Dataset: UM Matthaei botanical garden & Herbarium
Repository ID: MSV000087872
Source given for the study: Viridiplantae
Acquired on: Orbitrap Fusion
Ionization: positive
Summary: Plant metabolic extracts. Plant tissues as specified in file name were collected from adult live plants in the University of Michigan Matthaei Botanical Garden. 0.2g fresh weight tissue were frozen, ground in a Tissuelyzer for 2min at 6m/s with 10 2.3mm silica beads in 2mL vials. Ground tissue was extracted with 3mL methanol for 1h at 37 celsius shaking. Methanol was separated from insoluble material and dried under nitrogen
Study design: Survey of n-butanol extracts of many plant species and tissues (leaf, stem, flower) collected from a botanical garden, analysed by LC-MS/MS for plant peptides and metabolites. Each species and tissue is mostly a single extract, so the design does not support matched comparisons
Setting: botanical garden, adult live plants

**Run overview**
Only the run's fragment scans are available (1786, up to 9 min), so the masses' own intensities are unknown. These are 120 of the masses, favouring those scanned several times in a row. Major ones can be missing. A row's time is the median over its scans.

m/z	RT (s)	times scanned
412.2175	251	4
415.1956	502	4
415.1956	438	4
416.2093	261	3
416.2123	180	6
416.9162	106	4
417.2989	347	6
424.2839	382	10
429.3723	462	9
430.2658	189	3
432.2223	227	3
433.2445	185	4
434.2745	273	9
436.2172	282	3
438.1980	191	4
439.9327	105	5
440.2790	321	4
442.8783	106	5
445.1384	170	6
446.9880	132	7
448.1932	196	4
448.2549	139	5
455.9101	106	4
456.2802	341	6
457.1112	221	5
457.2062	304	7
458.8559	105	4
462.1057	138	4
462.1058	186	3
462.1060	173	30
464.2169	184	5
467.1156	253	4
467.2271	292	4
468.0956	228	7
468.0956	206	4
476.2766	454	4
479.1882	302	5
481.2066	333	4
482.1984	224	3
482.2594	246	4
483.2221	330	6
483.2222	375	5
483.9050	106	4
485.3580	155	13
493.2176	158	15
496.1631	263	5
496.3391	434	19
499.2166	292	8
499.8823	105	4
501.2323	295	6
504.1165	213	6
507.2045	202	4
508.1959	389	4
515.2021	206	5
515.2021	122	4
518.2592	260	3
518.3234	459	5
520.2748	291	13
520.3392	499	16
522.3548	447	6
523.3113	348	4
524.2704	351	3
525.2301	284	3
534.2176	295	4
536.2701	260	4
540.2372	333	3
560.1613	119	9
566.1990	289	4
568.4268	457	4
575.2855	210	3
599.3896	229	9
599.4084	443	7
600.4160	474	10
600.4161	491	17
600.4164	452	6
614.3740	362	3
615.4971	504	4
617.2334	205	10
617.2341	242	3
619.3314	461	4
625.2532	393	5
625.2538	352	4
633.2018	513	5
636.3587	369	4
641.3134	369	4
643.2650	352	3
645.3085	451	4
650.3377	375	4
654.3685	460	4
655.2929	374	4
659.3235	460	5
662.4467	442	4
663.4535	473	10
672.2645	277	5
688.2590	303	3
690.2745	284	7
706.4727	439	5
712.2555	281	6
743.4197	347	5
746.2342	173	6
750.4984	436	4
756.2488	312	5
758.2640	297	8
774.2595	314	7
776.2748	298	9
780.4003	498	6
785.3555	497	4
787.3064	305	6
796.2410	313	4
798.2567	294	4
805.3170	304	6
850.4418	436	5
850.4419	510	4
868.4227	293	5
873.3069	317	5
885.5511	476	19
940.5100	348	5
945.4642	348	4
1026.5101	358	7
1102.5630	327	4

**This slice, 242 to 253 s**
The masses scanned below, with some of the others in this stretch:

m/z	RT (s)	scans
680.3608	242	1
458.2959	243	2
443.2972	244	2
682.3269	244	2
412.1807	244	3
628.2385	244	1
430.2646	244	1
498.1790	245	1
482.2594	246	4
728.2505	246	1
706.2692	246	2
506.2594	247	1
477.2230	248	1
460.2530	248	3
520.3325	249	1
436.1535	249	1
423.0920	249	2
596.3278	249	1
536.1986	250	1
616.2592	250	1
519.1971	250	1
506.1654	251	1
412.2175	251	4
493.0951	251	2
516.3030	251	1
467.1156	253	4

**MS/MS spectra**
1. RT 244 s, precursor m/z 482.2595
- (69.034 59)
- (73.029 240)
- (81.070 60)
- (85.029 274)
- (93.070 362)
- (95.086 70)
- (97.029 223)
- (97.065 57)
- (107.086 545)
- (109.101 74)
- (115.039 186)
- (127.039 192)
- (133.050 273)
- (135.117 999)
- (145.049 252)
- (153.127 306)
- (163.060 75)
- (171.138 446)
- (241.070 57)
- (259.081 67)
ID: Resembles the [M+NH4]+ spectrum of [(1S,5R)-6,6-Dimethylbicyclo[3.1.1]hept-2-en-2-yl]methyl 6-O-alpha-L-arabinopyranosyl-beta-D-glucopyranoside (CC1(C)C2CC=C(COC3OC(COC4OCC(O)C(O)C4O)C(O)C(O)C3O)C1C2, m/z 464.2490); the precursor differs by +H2O. That gives C21H40NO11+. The link is tentative.
Fragment ions:
  259.081 = C11H15O7+
  241.070 = C11H13O6+
  171.138 = C10H19O2+
  163.060 = C6H11O5+
  153.127 = C10H17O+
  145.049 = C6H9O4+
  135.117 = C10H15+
  133.050 = C5H9O4+
  127.039 = C6H7O3+
  115.039 = C5H7O3+
  107.086 = C8H11+
  97.065 = C6H9O+
  97.029 = C5H5O2+
  93.070 = C7H9+
  85.029 = C4H5O2+
  73.029 = C3H5O2+
  69.034 = C4H5O+

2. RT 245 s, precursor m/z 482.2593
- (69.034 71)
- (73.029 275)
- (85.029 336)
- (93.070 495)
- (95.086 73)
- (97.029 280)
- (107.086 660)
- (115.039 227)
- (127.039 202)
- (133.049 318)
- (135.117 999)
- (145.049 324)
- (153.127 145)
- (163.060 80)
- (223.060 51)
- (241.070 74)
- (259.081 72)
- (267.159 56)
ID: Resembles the [M+NH4]+ spectrum of [(1S,5R)-6,6-Dimethylbicyclo[3.1.1]hept-2-en-2-yl]methyl 6-O-alpha-L-arabinopyranosyl-beta-D-glucopyranoside (CC1(C)C2CC=C(COC3OC(COC4OCC(O)C(O)C4O)C(O)C(O)C3O)C1C2, m/z 464.2490); the precursor differs by +H2O. That gives C21H40NO11+. The scaffold is a hypothesis.
Fragment ions:
  259.081 = C11H15O7+
  241.070 = C11H13O6+
  223.060 = C11H11O5+
  163.060 = C6H11O5+
  153.127 = C10H17O+
  145.049 = C6H9O4+
  135.117 = C10H15+
  133.049 = C5H9O4+
  127.039 = C6H7O3+
  115.039 = C5H7O3+
  107.086 = C8H11+
  97.029 = C5H5O2+
  93.070 = C7H9+
  85.029 = C4H5O2+
  73.029 = C3H5O2+
  69.034 = C4H5O+

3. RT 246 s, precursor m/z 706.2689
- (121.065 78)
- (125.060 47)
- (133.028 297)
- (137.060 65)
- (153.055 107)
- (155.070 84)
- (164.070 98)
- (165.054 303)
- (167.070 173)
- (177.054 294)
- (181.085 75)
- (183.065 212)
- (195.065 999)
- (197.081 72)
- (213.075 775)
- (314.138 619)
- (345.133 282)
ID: Best ion formula, uncertain: C34H44NO15+.
Fragment ions:
  345.133 = C19H21O6+
  314.138 = C18H20NO4+
  213.075 = C10H13O5+
  197.081 = C10H13O4+
  195.065 = C10H11O4+
  183.065 = C9H11O4+
  181.085 = C10H13O3+
  177.054 = C10H9O3+
  167.070 = C9H11O3+
  165.054 = C9H9O3+
  164.070 = C9H10NO2+
  155.070 = C8H11O3+
  153.055 = C8H9O3+
  137.060 = C8H9O2+
  133.028 = C8H5O2+
  125.060 = C7H9O2+
  121.065 = C8H9O+

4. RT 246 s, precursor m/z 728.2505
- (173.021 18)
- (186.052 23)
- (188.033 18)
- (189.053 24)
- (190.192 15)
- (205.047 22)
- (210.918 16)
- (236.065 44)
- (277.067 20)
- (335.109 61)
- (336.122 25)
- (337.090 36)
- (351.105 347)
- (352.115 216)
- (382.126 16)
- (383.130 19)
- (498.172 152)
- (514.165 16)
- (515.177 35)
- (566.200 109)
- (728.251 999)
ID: Best ion formula, uncertain: C34H43NNaO15+. Another ion of the same compound would help confirm this.
Fragment ions:
  728.251 = C34H43NNaO15+ precursor
  566.200 = C28H33NNaO10+
  515.177 = C23H31O13+
  498.172 = C24H29NNaO9+
  382.126 = C19H21NNaO6+
  352.115 = C18H19NNaO5+
  351.105 = C15H20NaO8+
  337.090 = C14H18NaO8+
  336.122 = C20H18NO4+
  335.109 = C15H20NaO7+
  236.065 = C10H13NaO5+•
  205.047 = C9H10NaO4+
  189.053 = C9H10NaO3+
  186.052 = C9H9NNaO2+
  173.021 = C8H6NaO3+

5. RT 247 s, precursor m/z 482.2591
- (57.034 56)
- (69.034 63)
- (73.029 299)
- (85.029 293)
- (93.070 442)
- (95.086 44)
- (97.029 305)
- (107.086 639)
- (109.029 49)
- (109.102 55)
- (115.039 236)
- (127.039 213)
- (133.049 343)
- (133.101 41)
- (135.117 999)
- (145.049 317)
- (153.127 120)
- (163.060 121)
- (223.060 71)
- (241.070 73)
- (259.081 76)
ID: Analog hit: [(1S,5R)-6,6-Dimethylbicyclo[3.1.1]hept-2-en-2-yl]methyl 6-O-alpha-L-arabinopyranosyl-beta-D-glucopyranoside | CC1(C)C2CC=C(COC3OC(COC4OCC(O)C(O)C4O)C(O)C(O)C3O)C1C2 | [M+NH4]+ | delta +18.0106 | +H2O. That gives C21H40NO11+. Treat the relationship as a lead only.
Fragment ions:
  259.081 = C11H15O7+
  241.070 = C11H13O6+
  223.060 = C11H11O5+
  163.060 = C6H11O5+
  153.127 = C10H17O+
  145.049 = C6H9O4+
  135.117 = C10H15+
  133.049 = C5H9O4+
  127.039 = C6H7O3+
  115.039 = C5H7O3+
  109.029 = C6H5O2+
  107.086 = C8H11+
  97.029 = C5H5O2+
  93.070 = C7H9+
  85.029 = C4H5O2+
  73.029 = C3H5O2+
  69.034 = C4H5O+
  57.034 = C3H5O+

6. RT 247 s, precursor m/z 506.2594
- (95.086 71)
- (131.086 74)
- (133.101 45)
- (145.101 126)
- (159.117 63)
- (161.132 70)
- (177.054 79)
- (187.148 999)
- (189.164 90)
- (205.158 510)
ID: Likely formula C23H36O11 ([M+NH4]+, ion C23H40NO11+).
Fragment ions:
  205.158 = C14H21O+
  189.164 = C14H21+
  187.148 = C14H19+
  177.054 = C10H9O3+
  161.132 = C12H17+
  159.117 = C12H15+
  145.101 = C11H13+
  133.101 = C10H13+
  131.086 = C10H11+
  95.086 = C7H11+

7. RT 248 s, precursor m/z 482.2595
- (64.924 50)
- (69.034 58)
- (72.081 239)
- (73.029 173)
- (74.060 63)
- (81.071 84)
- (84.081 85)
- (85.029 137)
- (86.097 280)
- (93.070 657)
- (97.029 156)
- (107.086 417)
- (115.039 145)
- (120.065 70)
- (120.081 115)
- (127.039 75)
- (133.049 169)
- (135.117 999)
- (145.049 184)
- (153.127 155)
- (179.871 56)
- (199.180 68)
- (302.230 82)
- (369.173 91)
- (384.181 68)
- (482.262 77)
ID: Composition C21H40NO11+; not identified further. Class: Prenol lipids.
Fragment ions:
  482.262 = C21H40NO11+ precursor
  153.127 = C10H17O+
  145.049 = C6H9O4+
  135.117 = C10H15+
  133.049 = C5H9O4+
  127.039 = C6H7O3+
  115.039 = C5H7O3+
  107.086 = C8H11+
  97.029 = C5H5O2+
  93.070 = C7H9+
  85.029 = C4H5O2+
  81.071 = C6H9+
  73.029 = C3H5O2+
  69.034 = C4H5O+

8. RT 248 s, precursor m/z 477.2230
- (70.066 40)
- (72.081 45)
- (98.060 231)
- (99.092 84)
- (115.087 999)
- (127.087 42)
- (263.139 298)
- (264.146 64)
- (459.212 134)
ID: Likely formula C24H32N2O8 ([M+H]+, ion C24H33N2O8+).
Fragment ions:
  459.212 = C24H31N2O7+ (loss of H2O)
  263.139 = C14H19N2O3+
  127.087 = C6H11N2O+
  115.087 = C5H11N2O+
  99.092 = C5H11N2+
  98.060 = C5H8NO+
  72.081 = C4H10N+
  70.066 = C4H8N+

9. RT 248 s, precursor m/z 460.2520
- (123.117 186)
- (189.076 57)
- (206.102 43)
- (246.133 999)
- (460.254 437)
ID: Best ion formula, uncertain: C22H38NO9+. A better scan would help confirm this.
Fragment ions:
  460.254 = C22H38NO9+ precursor
  246.133 = C11H20NO5+
  206.102 = C8H16NO5+
  189.076 = C8H13O5+
  123.117 = C9H15+

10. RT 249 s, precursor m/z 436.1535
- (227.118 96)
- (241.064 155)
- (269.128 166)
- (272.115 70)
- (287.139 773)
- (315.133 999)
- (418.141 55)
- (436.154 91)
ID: Best ion formula, uncertain: C20H26N3O6S+.
Fragment ions:
  436.154 = C20H26N3O6S+ precursor
  315.133 = C17H19N2O4+
  287.139 = C16H19N2O3+
  269.128 = C16H17N2O2+
  227.118 = C14H15N2O+

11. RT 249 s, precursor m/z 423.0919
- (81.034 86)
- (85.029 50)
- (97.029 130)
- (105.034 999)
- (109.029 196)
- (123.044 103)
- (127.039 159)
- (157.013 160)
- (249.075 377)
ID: Likely formula C19H18O11 ([M+H]+, ion C19H19O11+). Class: Organooxygen compounds.
Candidates for C19H18O11 [M+H]+, with the chance of each:
  O=C(OCC1OC(Oc2c(C(=O)O)occc2=O)C(O)C(O)C1O)c1ccccc1 (in silico), p=0.20
  not listed, p=0.80
Fragment ions:
  249.075 = C13H13O5+
  157.013 = C6H5O5+
  127.039 = C6H7O3+
  123.044 = C7H7O2+
  109.029 = C6H5O2+
  105.034 = C7H5O+
  97.029 = C5H5O2+
  85.029 = C4H5O2+
  81.034 = C5H5O+

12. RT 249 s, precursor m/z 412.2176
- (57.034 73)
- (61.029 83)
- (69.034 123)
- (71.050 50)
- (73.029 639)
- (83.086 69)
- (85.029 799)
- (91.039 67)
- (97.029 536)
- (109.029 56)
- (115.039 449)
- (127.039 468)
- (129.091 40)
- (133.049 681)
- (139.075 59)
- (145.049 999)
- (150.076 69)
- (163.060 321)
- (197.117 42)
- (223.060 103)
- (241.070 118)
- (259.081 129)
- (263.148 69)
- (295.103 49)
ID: Putatively 3-Hexenylvicianoside (C17H30O10, [M+NH4]+): CCC=CCCOC1OC(COC2OCC(O)C(O)C2O)C(O)C(O)C1O No standard was run, so an isomer is possible. Belongs to Lipids and lipid-like molecules > Fatty Acyls.
Fragment ions:
  295.103 = C11H19O9+
  263.148 = C12H23O6+
  223.060 = C11H11O5+
  197.117 = C11H17O3+
  163.060 = C6H11O5+
  150.076 = C5H12NO4+
  145.049 = C6H9O4+
  139.075 = C8H11O2+
  133.049 = C5H9O4+
  129.091 = C7H13O2+
  127.039 = C6H7O3+
  115.039 = C5H7O3+
  109.029 = C6H5O2+
  97.029 = C5H5O2+
  91.039 = C3H7O3+
  85.029 = C4H5O2+
  83.086 = C6H11+
  73.029 = C3H5O2+
  71.050 = C4H7O+
  69.034 = C4H5O+
  61.029 = C2H5O2+
  57.034 = C3H5O+

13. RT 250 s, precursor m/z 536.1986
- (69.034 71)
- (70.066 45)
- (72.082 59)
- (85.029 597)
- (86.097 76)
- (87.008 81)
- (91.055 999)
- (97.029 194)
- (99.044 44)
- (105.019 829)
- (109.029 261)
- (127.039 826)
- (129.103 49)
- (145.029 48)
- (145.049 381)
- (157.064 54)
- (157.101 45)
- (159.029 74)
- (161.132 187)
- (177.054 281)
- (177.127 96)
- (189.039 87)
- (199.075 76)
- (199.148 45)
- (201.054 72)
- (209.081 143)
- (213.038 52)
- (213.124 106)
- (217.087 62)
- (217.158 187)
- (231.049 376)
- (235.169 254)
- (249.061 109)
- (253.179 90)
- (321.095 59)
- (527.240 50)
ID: Likely formula C22H30O14 ([M+NH4]+, ion C22H34NO14+). Class: Organooxygen compounds.
Fragment ions:
  253.179 = C15H25O3+
  249.061 = C9H13O8+
  235.169 = C15H23O2+
  231.049 = C9H11O7+
  217.158 = C15H21O+
  217.087 = C13H13O3+
  209.081 = C11H13O4+
  201.054 = C12H9O3+
  199.148 = C15H19+
  199.075 = C13H11O2+
  189.039 = C7H9O6+
  177.127 = C12H17O+
  177.054 = C10H9O3+
  161.132 = C12H17+
  159.029 = C6H7O5+
  157.101 = C12H13+
  157.064 = C11H9O+
  145.049 = C6H9O4+
  145.029 = C9H5O2+
  127.039 = C6H7O3+
  109.029 = C6H5O2+
  105.019 = C3H5O4+
  99.044 = C5H7O2+
  97.029 = C5H5O2+
  91.055 = C7H7+
  87.008 = C3H3O3+
  85.029 = C4H5O2+
  69.034 = C4H5O+

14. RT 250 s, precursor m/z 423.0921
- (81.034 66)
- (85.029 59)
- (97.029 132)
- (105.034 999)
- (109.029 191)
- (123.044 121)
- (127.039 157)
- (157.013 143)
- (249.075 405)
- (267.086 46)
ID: Likely formula C19H18O11 ([M+H]+, ion C19H19O11+). Class: Organooxygen compounds.
Candidates for C19H18O11 [M+H]+, with the chance of each:
  O=C(OCC1OC(Oc2c(C(=O)O)occc2=O)C(O)C(O)C1O)c1ccccc1 (in silico), p=0.20
  not listed, p=0.80
Fragment ions:
  267.086 = C13H15O6+
  249.075 = C13H13O5+
  157.013 = C6H5O5+
  127.039 = C6H7O3+
  123.044 = C7H7O2+
  109.029 = C6H5O2+
  105.034 = C7H5O+
  97.029 = C5H5O2+
  85.029 = C4H5O2+
  81.034 = C5H5O+

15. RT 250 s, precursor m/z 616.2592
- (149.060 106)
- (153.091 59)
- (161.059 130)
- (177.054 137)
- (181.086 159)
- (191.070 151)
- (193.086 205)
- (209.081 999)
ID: [M+NH4]+ of C28H38O14; a weak lead is COc1cc(C=CCO)cc(OC)c1OC(CO)C(O)c1cc(OC)c(OC2OC(CO)C(O)C(O)C2O)c(OC)c1 or something close to it. Class: Lignan glycosides.
Candidates for C28H38O14 [M+NH4]+, with the chance of each:
  COc1cc(C=CCO)cc(OC)c1OC(CO)C(O)c1cc(OC)c(OC2OC(CO)C(O)C(O)C2O)c(OC)c1, p=0.11
  COc1cc(C(O)C(COC2OC(CO)C(O)C(O)C2O)Oc2c(OC)cc(C=CCO)cc2OC)cc(OC)c1O, p=0.09
  COc1cc(C(O)C(CO)Oc2c(OC)cc(C=CCOC3OC(CO)C(O)C(O)C3O)cc2OC)cc(OC)c1O, p=0.04
  COc1cc(C(O)C(COC2C(O)OC(CO)C(O)C2O)Oc2c(OC)cc(C=CCO)cc2OC)cc(OC)c1O, p=0.03
  not listed, p=0.73
Fragment ions:
  209.081 = C11H13O4+
  193.086 = C11H13O3+
  191.070 = C11H11O3+
  181.086 = C10H13O3+
  177.054 = C10H9O3+
  161.059 = C10H9O2+
  153.091 = C9H13O2+
  149.060 = C9H9O2+

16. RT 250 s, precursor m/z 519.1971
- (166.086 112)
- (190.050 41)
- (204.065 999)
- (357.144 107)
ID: Best ion formula, uncertain: C25H31N2O10+. Another ion of the same compound would help confirm this.
Fragment ions:
  357.144 = C19H21N2O5+
  204.065 = C11H10NO3+
  190.050 = C10H8NO3+
  166.086 = C9H12NO2+

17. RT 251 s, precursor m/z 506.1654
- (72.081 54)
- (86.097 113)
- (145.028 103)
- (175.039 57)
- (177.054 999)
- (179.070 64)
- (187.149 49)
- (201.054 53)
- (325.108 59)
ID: Best ion formula, uncertain: C24H28NO11+.
Fragment ions:
  325.108 = C19H17O5+
  201.054 = C12H9O3+
  187.149 = C14H19+
  179.070 = C10H11O3+
  177.054 = C10H9O3+
  175.039 = C10H7O3+
  145.028 = C9H5O2+

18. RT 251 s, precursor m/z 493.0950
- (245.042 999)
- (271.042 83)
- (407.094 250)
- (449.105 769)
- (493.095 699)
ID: Likely formula C20H22O13 ([M+Na]+, ion C20H22NaO13+).
Fragment ions:
  493.095 = C20H22NaO13+ precursor
  449.105 = C19H22NaO11+ (loss of CO2)
  407.094 = C17H20NaO10+ (loss of C3H2O3)
  271.042 = C9H12NaO8+
  245.042 = C11H10NaO5+

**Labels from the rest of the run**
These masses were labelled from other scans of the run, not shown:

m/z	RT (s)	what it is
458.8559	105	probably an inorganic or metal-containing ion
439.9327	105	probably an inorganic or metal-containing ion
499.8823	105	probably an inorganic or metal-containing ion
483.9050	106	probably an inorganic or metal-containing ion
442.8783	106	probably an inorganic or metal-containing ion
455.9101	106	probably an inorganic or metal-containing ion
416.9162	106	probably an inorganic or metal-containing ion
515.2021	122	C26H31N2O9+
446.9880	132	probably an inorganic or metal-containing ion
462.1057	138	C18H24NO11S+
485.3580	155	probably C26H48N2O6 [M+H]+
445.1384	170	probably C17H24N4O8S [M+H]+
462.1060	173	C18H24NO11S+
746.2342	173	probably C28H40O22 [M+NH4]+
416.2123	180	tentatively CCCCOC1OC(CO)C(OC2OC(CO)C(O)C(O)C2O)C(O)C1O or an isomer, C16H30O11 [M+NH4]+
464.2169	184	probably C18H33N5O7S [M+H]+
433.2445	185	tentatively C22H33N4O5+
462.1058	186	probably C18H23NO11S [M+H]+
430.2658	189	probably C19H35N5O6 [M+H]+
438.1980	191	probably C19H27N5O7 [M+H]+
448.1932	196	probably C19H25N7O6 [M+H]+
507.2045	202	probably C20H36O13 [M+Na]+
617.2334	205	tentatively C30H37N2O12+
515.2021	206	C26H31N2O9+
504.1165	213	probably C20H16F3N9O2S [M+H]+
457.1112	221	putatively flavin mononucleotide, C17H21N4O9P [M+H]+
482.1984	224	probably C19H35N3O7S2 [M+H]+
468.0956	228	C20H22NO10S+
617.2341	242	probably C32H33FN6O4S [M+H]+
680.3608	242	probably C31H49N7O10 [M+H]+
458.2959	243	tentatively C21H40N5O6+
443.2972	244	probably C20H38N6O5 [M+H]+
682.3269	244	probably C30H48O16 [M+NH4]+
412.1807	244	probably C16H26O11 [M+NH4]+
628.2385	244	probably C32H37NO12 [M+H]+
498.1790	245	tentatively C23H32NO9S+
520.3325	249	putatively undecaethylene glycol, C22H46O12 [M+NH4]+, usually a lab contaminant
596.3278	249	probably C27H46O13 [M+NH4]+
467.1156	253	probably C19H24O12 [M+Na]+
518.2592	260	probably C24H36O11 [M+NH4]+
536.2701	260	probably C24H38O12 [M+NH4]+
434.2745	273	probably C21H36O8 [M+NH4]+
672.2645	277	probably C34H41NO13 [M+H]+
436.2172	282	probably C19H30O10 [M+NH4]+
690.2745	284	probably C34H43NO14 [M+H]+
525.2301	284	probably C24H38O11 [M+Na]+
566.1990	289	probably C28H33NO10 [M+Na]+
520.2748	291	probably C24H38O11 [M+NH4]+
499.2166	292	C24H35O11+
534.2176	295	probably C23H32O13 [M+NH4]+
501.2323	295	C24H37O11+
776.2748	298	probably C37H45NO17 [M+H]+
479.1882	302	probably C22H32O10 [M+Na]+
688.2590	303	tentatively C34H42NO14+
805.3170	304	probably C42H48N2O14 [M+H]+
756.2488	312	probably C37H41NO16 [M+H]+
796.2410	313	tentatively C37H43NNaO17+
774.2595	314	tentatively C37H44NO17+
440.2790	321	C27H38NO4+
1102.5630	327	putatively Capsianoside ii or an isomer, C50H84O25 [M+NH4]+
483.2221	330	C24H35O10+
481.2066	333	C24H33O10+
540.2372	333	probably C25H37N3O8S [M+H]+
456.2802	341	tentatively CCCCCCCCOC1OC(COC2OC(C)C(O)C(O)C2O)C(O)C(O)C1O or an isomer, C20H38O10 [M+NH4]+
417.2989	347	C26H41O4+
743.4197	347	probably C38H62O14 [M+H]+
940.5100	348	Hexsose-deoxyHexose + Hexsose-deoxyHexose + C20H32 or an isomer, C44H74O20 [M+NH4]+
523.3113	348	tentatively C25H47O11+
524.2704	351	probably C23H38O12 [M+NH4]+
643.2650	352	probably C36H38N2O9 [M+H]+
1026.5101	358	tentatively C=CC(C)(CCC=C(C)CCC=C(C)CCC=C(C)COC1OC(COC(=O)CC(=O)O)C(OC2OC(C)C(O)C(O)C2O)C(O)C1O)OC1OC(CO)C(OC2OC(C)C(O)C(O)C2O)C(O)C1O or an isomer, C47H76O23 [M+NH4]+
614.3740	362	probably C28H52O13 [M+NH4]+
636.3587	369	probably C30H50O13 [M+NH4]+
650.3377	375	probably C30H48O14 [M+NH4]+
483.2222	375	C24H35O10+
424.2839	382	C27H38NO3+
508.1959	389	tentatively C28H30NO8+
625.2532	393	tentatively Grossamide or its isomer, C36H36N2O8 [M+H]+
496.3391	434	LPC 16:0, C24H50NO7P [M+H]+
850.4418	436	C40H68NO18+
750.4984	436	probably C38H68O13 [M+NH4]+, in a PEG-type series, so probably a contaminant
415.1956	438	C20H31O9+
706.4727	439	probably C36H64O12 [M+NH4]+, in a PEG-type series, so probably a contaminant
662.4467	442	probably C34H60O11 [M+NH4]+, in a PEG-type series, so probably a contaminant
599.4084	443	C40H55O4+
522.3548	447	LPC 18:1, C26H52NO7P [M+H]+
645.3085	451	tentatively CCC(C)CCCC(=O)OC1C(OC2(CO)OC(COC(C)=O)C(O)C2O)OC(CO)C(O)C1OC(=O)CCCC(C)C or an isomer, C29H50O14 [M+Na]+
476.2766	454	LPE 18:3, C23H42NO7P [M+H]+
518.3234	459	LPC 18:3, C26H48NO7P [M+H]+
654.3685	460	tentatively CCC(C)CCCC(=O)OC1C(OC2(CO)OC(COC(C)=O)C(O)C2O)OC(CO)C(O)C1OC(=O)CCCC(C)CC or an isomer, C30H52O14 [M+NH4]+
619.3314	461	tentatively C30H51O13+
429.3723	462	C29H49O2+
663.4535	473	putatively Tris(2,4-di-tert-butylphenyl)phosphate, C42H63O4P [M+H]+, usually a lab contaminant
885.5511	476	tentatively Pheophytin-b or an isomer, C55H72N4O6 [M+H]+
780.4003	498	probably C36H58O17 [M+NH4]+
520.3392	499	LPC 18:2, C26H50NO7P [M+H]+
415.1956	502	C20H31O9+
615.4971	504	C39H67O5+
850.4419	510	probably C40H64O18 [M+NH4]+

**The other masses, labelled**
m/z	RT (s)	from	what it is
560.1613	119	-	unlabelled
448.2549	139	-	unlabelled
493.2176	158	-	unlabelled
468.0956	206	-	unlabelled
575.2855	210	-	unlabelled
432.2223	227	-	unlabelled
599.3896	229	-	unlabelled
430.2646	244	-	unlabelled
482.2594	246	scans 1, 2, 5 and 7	C21H40NO11+
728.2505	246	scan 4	tentatively C34H43NNaO15+
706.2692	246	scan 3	tentatively C34H44NO15+
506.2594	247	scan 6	probably C23H36O11 [M+NH4]+
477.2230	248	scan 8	probably C24H32N2O8 [M+H]+
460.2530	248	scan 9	tentatively C22H38NO9+
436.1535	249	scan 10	tentatively C20H26N3O6S+
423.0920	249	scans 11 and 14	probably C19H18O11 [M+H]+
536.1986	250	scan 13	probably C22H30O14 [M+NH4]+
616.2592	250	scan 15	tentatively COc1cc(C=CCO)cc(OC)c1OC(CO)C(O)c1cc(OC)c(OC2OC(CO)C(O)C(O)C2O)c(OC)c1 or an isomer, C28H38O14 [M+NH4]+
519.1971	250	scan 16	tentatively C25H31N2O10+
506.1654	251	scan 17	tentatively C24H28NO11+
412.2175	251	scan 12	putatively 3-Hexenylvicianoside or an isomer, C17H30O10 [M+NH4]+
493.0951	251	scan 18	probably C20H22O13 [M+Na]+
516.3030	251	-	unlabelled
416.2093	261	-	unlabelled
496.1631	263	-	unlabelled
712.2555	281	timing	probably [M+Na]+ of the molecule that gives 690.2745 (C34H43NO14)
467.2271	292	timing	probably [M+H-2H2O]+ of the molecule that gives 520.2748 (C24H38O11)
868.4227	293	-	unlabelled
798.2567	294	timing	probably [M+Na]+ of the molecule that gives 776.2748 (C37H45NO17)
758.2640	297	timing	probably [M+H-H2O]+ of the molecule that gives 776.2748 (C37H45NO17)
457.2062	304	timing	probably [M+H]+ of the molecule that gives 479.1882 (C22H32O10)
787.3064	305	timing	probably [M+H-H2O]+ of the molecule that gives 805.3170 (C42H48N2O14)
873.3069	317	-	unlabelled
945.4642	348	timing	probably [M+Na]+ of the molecule that gives 940.5100 (C44H74O20)
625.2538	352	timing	probably [M+H-H2O]+ of the molecule that gives 643.2650 (C36H38N2O9)
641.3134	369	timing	probably [M+Na]+ of the molecule that gives 636.3587 (C30H50O13)
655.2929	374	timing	probably [M+Na]+ of the molecule that gives 650.3377 (C30H48O14)
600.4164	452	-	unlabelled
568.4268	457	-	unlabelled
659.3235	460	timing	probably [M+Na]+ of the molecule that gives 654.3685 (C30H52O14)
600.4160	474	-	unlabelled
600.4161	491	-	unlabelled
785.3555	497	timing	probably [M+Na]+ of the molecule that gives 780.4003 (C36H58O17)
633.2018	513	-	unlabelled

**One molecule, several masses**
- At 284 s, 2 masses probably come from one molecule, C34H43NO14: 690.2745 [M+H]+ and 712.2555 [M+Na]+.
- At 291 s, 2 masses probably come from one molecule, C24H38O11: 520.2748 [M+NH4]+ and 467.2271 [M+H-2H2O]+.
- At 298 s, 3 masses probably come from one molecule, C37H45NO17: 776.2748 [M+H]+, 798.2567 [M+Na]+ and 758.2640 [M+H-H2O]+.
- At 302 s, 2 masses probably come from one molecule, C22H32O10: 479.1882 [M+Na]+ and 457.2062 [M+H]+.
- At 304 s, 2 masses probably come from one molecule, C42H48N2O14: 805.3170 [M+H]+ and 787.3064 [M+H-H2O]+.
- At 348 s, 2 masses probably come from one molecule, Hexsose-deoxyHexose + Hexsose-deoxyHexose + C20H32 or an isomer (C44H74O20): 940.5100 [M+NH4]+ and 945.4642 [M+Na]+.
- At 352 s, 2 masses probably come from one molecule, C36H38N2O9: 643.2650 [M+H]+ and 625.2538 [M+H-H2O]+.
- At 369 s, 2 masses probably come from one molecule, C30H50O13: 636.3587 [M+NH4]+ and 641.3134 [M+Na]+.
- At 375 s, 2 masses probably come from one molecule, C30H48O14: 650.3377 [M+NH4]+ and 655.2929 [M+Na]+.
- At 460 s, 2 masses probably come from one molecule, tentatively CCC(C)CCCC(=O)OC1C(OC2(CO)OC(COC(C)=O)C(O)C2O)OC(CO)C(O)C1OC(=O)CCCC(C)CC or an isomer (C30H52O14): 654.3685 [M+NH4]+ and 659.3235 [M+Na]+.
- At 498 s, 2 masses probably come from one molecule, C36H58O17: 780.4003 [M+NH4]+ and 785.3555 [M+Na]+.